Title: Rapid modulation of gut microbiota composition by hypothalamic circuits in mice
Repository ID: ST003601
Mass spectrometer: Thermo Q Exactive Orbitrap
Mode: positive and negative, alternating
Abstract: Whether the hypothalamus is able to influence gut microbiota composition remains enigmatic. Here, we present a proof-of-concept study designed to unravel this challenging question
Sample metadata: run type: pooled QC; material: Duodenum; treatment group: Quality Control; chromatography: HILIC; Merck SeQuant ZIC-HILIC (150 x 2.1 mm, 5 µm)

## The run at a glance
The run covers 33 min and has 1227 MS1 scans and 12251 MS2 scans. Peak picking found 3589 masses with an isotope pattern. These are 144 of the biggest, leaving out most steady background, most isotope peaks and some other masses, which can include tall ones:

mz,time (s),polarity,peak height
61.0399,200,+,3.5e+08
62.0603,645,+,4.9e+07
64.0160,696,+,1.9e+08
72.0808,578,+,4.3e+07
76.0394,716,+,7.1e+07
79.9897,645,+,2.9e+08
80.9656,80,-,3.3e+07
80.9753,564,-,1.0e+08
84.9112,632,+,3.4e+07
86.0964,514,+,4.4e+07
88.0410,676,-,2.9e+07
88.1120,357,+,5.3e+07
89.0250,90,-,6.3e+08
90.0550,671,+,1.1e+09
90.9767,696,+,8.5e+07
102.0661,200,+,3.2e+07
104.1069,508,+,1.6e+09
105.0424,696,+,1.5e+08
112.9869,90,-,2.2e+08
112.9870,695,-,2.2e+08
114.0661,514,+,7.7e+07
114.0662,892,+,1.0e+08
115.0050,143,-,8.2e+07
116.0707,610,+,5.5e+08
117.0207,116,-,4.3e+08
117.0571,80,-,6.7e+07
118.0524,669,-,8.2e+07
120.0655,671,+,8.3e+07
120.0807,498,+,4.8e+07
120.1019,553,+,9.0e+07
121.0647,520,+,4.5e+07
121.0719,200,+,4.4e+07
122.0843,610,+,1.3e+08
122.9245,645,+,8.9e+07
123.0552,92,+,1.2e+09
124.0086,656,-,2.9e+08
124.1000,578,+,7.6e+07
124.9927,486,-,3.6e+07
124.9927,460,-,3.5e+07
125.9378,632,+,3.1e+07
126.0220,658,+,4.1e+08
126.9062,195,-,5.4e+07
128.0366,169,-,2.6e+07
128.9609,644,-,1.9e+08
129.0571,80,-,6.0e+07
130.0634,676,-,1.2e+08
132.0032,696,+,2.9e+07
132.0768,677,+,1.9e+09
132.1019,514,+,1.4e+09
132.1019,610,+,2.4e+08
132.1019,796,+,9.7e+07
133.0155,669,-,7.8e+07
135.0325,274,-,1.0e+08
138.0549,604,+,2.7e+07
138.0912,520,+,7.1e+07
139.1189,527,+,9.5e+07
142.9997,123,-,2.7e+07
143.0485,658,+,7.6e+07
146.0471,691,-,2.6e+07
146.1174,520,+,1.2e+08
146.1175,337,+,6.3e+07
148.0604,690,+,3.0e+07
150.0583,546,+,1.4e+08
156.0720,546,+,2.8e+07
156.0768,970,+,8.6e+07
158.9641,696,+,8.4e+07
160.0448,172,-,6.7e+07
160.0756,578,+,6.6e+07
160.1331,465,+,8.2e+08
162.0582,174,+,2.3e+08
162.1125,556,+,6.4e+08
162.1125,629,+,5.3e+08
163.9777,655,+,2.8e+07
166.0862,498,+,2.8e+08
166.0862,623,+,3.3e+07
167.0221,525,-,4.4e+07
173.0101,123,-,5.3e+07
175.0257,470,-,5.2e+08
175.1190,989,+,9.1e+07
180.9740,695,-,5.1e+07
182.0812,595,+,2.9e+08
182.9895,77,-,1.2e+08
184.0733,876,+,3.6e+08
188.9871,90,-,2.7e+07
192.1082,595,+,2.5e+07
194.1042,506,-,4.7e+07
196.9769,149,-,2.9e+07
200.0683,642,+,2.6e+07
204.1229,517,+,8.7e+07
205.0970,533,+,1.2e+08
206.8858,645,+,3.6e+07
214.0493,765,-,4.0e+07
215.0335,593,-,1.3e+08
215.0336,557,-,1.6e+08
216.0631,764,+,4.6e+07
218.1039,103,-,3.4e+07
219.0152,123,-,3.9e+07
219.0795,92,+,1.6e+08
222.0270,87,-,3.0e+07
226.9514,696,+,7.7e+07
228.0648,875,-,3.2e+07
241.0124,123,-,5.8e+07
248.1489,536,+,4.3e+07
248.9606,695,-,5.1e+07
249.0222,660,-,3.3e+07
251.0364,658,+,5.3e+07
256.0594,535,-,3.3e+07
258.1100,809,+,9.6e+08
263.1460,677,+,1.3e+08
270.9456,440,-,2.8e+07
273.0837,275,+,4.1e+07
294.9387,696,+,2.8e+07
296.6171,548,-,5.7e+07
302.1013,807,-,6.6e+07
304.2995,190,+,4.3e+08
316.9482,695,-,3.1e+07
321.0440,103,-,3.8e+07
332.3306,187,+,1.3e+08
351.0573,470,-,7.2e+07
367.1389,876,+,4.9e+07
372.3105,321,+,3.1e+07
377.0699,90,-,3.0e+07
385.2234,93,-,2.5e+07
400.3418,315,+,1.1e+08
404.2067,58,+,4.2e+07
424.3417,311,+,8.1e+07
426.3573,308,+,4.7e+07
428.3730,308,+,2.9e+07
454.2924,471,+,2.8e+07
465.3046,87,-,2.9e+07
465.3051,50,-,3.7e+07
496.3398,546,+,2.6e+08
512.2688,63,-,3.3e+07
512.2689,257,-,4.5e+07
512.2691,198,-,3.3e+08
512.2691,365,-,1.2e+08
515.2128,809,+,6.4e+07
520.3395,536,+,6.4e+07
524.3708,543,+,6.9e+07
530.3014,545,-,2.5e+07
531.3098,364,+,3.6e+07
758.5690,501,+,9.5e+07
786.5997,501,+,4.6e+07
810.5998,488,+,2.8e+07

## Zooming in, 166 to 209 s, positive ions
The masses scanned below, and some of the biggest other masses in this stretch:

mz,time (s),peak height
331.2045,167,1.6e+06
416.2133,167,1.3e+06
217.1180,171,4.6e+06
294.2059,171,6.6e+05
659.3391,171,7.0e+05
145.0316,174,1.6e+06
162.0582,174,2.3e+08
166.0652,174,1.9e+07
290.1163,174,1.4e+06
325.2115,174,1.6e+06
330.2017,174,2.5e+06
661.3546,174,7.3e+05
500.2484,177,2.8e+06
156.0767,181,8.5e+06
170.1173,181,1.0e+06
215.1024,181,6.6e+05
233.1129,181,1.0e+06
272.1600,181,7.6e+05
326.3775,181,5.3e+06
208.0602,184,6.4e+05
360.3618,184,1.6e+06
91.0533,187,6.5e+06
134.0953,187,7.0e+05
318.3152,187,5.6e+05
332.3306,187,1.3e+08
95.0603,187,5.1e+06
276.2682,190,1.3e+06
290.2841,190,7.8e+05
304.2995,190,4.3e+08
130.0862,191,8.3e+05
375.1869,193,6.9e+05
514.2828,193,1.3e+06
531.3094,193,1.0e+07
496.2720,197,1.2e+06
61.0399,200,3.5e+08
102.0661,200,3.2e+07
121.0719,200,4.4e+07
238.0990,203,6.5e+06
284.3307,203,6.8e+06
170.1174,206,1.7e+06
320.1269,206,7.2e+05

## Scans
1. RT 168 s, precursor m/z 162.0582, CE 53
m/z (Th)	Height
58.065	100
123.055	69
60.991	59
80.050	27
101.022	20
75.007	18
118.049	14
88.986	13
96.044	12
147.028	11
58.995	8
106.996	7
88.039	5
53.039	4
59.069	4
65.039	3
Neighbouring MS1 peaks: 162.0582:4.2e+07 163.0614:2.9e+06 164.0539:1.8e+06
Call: Ion C6H12NO2S+, likely [M+H]+ of C6H11NO2S; structure open. Some main peaks are unassigned, so the spectrum may be mixed.

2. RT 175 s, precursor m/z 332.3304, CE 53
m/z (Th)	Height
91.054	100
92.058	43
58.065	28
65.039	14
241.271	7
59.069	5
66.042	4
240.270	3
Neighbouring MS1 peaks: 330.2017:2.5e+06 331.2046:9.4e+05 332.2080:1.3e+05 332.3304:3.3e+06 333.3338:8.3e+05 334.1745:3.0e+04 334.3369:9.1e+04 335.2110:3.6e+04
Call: [M]+ of C23H42N: Benzyl-dimethyl-tetradecylammonium, CCCCCCCCCCCCCC[N+](C)(C)Cc1ccccc1, or an isomer much like it. Confidence 0.95. Likely class: Benzene and substituted derivatives.
Peak formulas, by exact mass:
91.054 C7H7+
65.039 C5H5+
58.065 C3H8N+

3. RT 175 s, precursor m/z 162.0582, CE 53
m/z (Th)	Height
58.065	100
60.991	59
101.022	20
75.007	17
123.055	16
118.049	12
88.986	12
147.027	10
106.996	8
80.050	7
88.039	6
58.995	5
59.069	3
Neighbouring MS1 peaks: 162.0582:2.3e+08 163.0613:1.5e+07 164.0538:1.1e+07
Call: Ion C6H12NO2S+, likely [M+H]+ of C6H11NO2S; structure open. Some main peaks are unassigned, so the spectrum may be mixed.

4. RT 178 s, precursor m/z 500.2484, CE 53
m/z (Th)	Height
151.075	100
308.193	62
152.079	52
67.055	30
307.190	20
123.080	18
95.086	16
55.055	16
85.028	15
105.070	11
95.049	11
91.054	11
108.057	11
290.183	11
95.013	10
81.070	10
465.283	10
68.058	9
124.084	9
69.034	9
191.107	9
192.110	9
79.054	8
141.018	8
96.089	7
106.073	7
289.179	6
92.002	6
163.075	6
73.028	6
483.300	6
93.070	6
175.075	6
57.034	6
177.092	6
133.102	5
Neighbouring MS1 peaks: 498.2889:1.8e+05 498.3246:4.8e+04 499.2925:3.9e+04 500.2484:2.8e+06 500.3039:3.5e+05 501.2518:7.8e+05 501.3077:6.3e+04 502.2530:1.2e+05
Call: Ion C24H38NO10+, likely [M+NH4]+ of C24H34O10; structure open. Confidence 0.92.
Peak formulas, by exact mass:
307.190 C18H27O4+
289.179 C18H25O3+
191.107 C12H15O2+
177.092 C11H13O2+
175.075 C11H11O2+
163.075 C10H11O2+
151.075 C9H11O2+
141.018 C6H5O4+
133.102 C10H13+
123.080 C8H11O+
108.057 C7H8O+•
105.070 C8H9+
95.086 C7H11+
95.049 C6H7O+
95.013 C5H3O2+
93.070 C7H9+
91.054 C7H7+
85.028 C4H5O2+
81.070 C6H9+
79.054 C6H7+
73.028 C3H5O2+
69.034 C4H5O+
67.055 C5H7+
57.034 C3H5O+
55.055 C4H7+

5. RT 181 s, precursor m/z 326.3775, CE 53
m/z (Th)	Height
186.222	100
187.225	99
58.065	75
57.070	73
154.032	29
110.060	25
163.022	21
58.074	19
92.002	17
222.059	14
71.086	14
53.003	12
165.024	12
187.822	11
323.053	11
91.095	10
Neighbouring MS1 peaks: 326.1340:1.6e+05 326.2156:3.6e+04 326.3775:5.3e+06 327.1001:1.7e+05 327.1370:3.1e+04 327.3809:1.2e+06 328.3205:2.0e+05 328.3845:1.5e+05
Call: Likely Didecyl-dimethylammonium, CCCCCCCCCC[N+](C)(C)CCCCCCCCCC or a close isomer (C22H48N, [M]+). Some main peaks are unassigned, so the spectrum may be mixed.

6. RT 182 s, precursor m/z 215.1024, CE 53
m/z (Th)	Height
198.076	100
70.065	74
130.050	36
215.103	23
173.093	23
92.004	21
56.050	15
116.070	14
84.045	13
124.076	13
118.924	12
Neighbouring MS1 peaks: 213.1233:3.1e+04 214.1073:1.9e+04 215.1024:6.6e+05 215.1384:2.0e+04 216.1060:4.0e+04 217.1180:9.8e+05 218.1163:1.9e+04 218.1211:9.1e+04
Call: The ion is C9H15N2O4+. Confidence 1.00. Likely class: Carboxylic acids and derivatives.
Peak formulas, by exact mass:
215.103 C9H15N2O4+ precursor
198.076 C9H12NO4+ (NH3 lost)
173.093 C7H13N2O3+ (C2H2O lost)
130.050 C5H8NO3+ (C4H7NO lost)
124.076 C7H10NO+ (C2H5NO3 lost)
116.070 C5H10NO2+ (C4H5NO2 lost)
84.045 C4H6NO+
70.065 C4H8N+
56.050 C3H6N+

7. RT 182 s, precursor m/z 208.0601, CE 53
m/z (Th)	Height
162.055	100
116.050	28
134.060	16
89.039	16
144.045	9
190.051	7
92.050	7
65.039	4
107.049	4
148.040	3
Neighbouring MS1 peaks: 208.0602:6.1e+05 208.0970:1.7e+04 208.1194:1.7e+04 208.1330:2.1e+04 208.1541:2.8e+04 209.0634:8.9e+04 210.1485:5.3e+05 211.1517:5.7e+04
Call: Ion C10H10NO4+, likely [M+H]+ of C10H9NO4; structure open. Confidence 0.97. Likely class: Indoles and derivatives.
Possible structures for C10H9NO4 [M+H]+ (probability):
2-(7-hydroxy-2-oxo-1,3-dihydroindol-3-yl)acetic acid, O=C(O)CC1C(=O)Nc2c(O)cccc21: 14%
2-(6-hydroxy-2-oxo-1,3-dihydroindol-3-yl)acetic acid, O=C(O)CC1C(=O)Nc2cc(O)ccc21: 5%
2-(5-hydroxy-2-oxo-1,3-dihydroindol-3-yl)acetic acid, O=C(O)CC1C(=O)Nc2ccc(O)cc21 (in silico): 3%
something else: 78%
Peak formulas, by exact mass:
190.051 C10H8NO3+ (H2O lost)
162.055 C9H8NO2+ (CH2O2 lost)
144.045 C9H6NO+ (CH2O2 + H2O lost)
134.060 C8H8NO+ (C2H2O3 lost)
116.050 C8H6N+ (C2H4O4 lost)
92.050 C6H6N+
89.039 C7H5+
65.039 C5H5+

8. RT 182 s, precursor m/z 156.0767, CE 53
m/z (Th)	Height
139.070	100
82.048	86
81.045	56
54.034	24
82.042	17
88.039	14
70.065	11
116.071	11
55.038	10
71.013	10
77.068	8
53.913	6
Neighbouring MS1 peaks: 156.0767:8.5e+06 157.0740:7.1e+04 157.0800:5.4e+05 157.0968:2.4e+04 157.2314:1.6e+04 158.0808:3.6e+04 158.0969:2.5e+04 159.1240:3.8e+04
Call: Ion C6H10N3O2+, likely [M+H]+ of C6H9N3O2; structure open. Some main peaks are unassigned, so the spectrum may be mixed.

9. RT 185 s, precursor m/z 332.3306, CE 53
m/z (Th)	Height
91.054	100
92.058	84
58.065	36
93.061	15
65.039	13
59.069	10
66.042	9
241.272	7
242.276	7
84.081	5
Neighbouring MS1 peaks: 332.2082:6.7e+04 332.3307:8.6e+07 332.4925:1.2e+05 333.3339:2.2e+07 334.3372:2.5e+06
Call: [M]+ of C23H42N: Benzyl-dimethyl-tetradecylammonium, CCCCCCCCCCCCCC[N+](C)(C)Cc1ccccc1, or an isomer much like it. Confidence 0.95. Likely class: Benzene and substituted derivatives.
Peak formulas, by exact mass:
91.054 C7H7+
84.081 C5H10N+
65.039 C5H5+
58.065 C3H8N+

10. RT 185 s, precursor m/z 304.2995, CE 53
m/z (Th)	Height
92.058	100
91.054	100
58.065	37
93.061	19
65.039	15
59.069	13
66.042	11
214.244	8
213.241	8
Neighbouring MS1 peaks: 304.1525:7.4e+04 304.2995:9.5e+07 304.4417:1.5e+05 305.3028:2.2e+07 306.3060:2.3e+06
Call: The ion is C21H38N+. Confidence 0.99. Likely class: Benzene and substituted derivatives.
Peak formulas, by exact mass:
91.054 C7H7+
65.039 C5H5+
58.065 C3H8N+

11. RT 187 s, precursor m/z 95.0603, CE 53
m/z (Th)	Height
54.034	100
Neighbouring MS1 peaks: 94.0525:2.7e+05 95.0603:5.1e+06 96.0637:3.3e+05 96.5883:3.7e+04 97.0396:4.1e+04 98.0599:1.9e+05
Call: The ion is C5H7N2+. Confidence 1.00.
Peak formulas, by exact mass:
54.034 C3H4N+ (C2H3N lost)

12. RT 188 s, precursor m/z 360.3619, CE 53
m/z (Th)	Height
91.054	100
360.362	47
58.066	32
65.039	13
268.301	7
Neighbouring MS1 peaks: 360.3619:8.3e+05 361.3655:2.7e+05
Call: The ion is C25H46N+. Confidence 1.00. Likely class: Benzene and substituted derivatives.
Peak formulas, by exact mass:
360.362 C25H46N+ precursor
268.301 C18H38N+ (C7H8 lost)
91.054 C7H7+
65.039 C5H5+
58.066 C3H8N+

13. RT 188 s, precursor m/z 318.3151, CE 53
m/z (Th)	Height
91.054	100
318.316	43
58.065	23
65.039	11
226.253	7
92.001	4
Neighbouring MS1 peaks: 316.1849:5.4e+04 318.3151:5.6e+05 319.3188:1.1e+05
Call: The ion is C22H40N+. Confidence 1.00. Likely class: Benzene and substituted derivatives.
Peak formulas, by exact mass:
318.316 C22H40N+ precursor
226.253 C15H32N+ (C7H8 lost)
91.054 C7H7+
65.039 C5H5+
58.065 C3H8N+

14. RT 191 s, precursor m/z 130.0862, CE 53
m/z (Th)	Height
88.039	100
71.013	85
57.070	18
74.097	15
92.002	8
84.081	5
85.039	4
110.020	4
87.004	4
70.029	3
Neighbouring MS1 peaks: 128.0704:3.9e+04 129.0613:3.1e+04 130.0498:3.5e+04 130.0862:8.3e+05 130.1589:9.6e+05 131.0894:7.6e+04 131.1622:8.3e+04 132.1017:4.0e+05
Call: Ion C6H12NO2+, likely [M+H]+ of C6H11NO2; structure open. Confidence 0.95.
Possible structures for C6H11NO2 [M+H]+ (probability):
CC(C)NC(=O)C=CO (in silico): 9%
3-propoxyprop-2-enamide, CCCOC=CC(N)=O: 3%
3-hydroxy-N-propylprop-2-enamide, CCCNC(=O)C=CO: 3%
something else: 85%
Peak formulas, by exact mass:
88.039 C3H6NO2+ (C3H6 lost)
84.081 C5H10N+ (CH2O2 lost)
74.097 C4H12N+ (C2O2 lost)
71.013 C3H3O2+ (C3H9N lost)
57.070 C4H9+ (C2H3NO2 lost)

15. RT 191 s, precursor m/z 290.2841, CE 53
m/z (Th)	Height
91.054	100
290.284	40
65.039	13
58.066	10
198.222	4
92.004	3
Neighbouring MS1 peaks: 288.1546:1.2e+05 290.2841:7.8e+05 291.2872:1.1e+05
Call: The ion is C20H36N+. Confidence 1.00. Likely class: Benzene and substituted derivatives.
Peak formulas, by exact mass:
290.284 C20H36N+ precursor
198.222 C13H28N+ (C7H8 lost)
91.054 C7H7+
65.039 C5H5+
58.066 C3H8N+

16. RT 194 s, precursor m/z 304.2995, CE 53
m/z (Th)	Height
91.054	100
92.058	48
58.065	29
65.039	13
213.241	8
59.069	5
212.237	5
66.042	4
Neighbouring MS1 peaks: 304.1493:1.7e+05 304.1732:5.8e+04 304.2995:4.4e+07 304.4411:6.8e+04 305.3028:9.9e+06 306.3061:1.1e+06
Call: [M]+ of C21H38N: Benzododecinium, CCCCCCCCCCCC[N+](C)(C)Cc1ccccc1, or an isomer much like it. Confidence 0.99. Likely class: Benzene and substituted derivatives.
Peak formulas, by exact mass:
212.237 C14H30N+ (C7H8 lost)
91.054 C7H7+
65.039 C5H5+
58.065 C3H8N+

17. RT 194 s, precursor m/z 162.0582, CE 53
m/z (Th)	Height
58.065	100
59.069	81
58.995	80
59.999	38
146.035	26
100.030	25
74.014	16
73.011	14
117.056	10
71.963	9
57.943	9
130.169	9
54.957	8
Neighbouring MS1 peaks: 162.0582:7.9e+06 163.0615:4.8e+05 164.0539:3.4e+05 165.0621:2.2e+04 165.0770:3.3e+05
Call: Ion C6H12NO2S+, likely [M+H]+ of C6H11NO2S; structure open. Confidence 0.94. Likely class: Carboxylic acids and derivatives.
Possible structures for C6H11NO2S [M+H]+ (probability):
2-ethyl-1,3-thiazolidine-4-carboxylic acid, CCC1NC(C(=O)O)CS1: 30%
CC1(C)NC(C(=O)O)CS1: 24%
something else: 46%
Peak formulas, by exact mass:
73.011 C3H5S+ (C3H7NO2 lost)
58.995 C2H3S+
58.065 C3H8N+

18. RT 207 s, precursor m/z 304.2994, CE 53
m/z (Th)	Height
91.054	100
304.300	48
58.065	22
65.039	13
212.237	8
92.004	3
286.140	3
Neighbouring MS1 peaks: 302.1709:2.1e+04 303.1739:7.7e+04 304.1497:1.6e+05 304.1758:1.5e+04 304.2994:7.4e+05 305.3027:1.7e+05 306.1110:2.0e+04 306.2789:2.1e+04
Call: [M]+ of C21H38N: Benzododecinium, CCCCCCCCCCCC[N+](C)(C)Cc1ccccc1, or an isomer much like it. Confidence 0.95. Likely class: Benzene and substituted derivatives.
Peak formulas, by exact mass:
304.300 C21H38N+ precursor
212.237 C14H30N+ (C7H8 lost)
91.054 C7H7+
65.039 C5H5+
58.065 C3H8N+

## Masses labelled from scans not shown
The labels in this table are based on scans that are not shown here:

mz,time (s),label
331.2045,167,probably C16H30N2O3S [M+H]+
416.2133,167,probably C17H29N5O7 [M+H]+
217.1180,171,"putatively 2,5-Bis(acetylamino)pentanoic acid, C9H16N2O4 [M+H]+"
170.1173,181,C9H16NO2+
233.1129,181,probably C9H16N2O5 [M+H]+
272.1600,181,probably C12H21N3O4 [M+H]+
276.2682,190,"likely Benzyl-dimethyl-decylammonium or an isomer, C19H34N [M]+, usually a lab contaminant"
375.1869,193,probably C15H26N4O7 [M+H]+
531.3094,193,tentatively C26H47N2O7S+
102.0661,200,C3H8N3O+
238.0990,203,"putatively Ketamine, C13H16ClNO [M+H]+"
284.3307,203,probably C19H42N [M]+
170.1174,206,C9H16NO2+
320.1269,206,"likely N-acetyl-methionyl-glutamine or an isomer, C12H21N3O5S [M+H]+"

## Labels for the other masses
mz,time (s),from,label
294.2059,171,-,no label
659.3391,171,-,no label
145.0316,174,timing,probably [M+H-NH3]+ of the molecule that gives 162.0582 (C6H11NO2S)
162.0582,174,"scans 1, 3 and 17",probably C6H11NO2S [M+H]+ (the spectrum may be mixed)
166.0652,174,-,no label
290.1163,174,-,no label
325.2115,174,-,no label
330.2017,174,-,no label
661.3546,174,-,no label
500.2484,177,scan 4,probably C24H34O10 [M+NH4]+
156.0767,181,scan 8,probably C6H9N3O2 [M+H]+ (the spectrum may be mixed)
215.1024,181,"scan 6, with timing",probably [M+H-H2O]+ of the molecule that gives 233.1129 (C9H16N2O5)
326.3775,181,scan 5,"likely Didecyl-dimethylammonium or an isomer, C22H48N [M]+ (the spectrum may be mixed), usually a lab contaminant"
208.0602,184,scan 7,probably C10H9NO4 [M+H]+
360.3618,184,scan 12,C25H46N+
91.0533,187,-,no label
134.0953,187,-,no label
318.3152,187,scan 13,C22H40N+
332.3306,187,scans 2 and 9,"Benzyl-dimethyl-tetradecylammonium or an isomer, C23H42N [M]+, usually a lab contaminant"
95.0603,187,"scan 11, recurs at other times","C5H7N2+ (perhaps background, or a peak's tail)"
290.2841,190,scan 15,C20H36N+
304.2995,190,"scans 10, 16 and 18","Benzododecinium or an isomer, C21H38N [M]+, usually a lab contaminant"
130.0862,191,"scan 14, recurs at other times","probably C6H11NO2 [M+H]+ (perhaps background, or a peak's tail)"
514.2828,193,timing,probably [M+H]+ of the molecule that gives 531.3094 (tentatively C26H43NO7S)
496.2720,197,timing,probably [M+H-H2O]+ of the molecule that gives 531.3094 (tentatively C26H43NO7S)
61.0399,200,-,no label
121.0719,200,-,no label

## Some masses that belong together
- At 174 s, 2 masses probably come from one molecule, C6H11NO2S: 162.0582 [M+H]+ and 145.0316 [M+H-NH3]+.
- At 181 s, 2 masses probably come from one molecule, C9H16N2O5: 233.1129 [M+H]+ and 215.1024 [M+H-H2O]+.
- At 193 s, 3 masses probably come from one molecule, C26H43NO7S: 531.3094 [M+NH4]+, 514.2828 [M+H]+ and 496.2720 [M+H-H2O]+.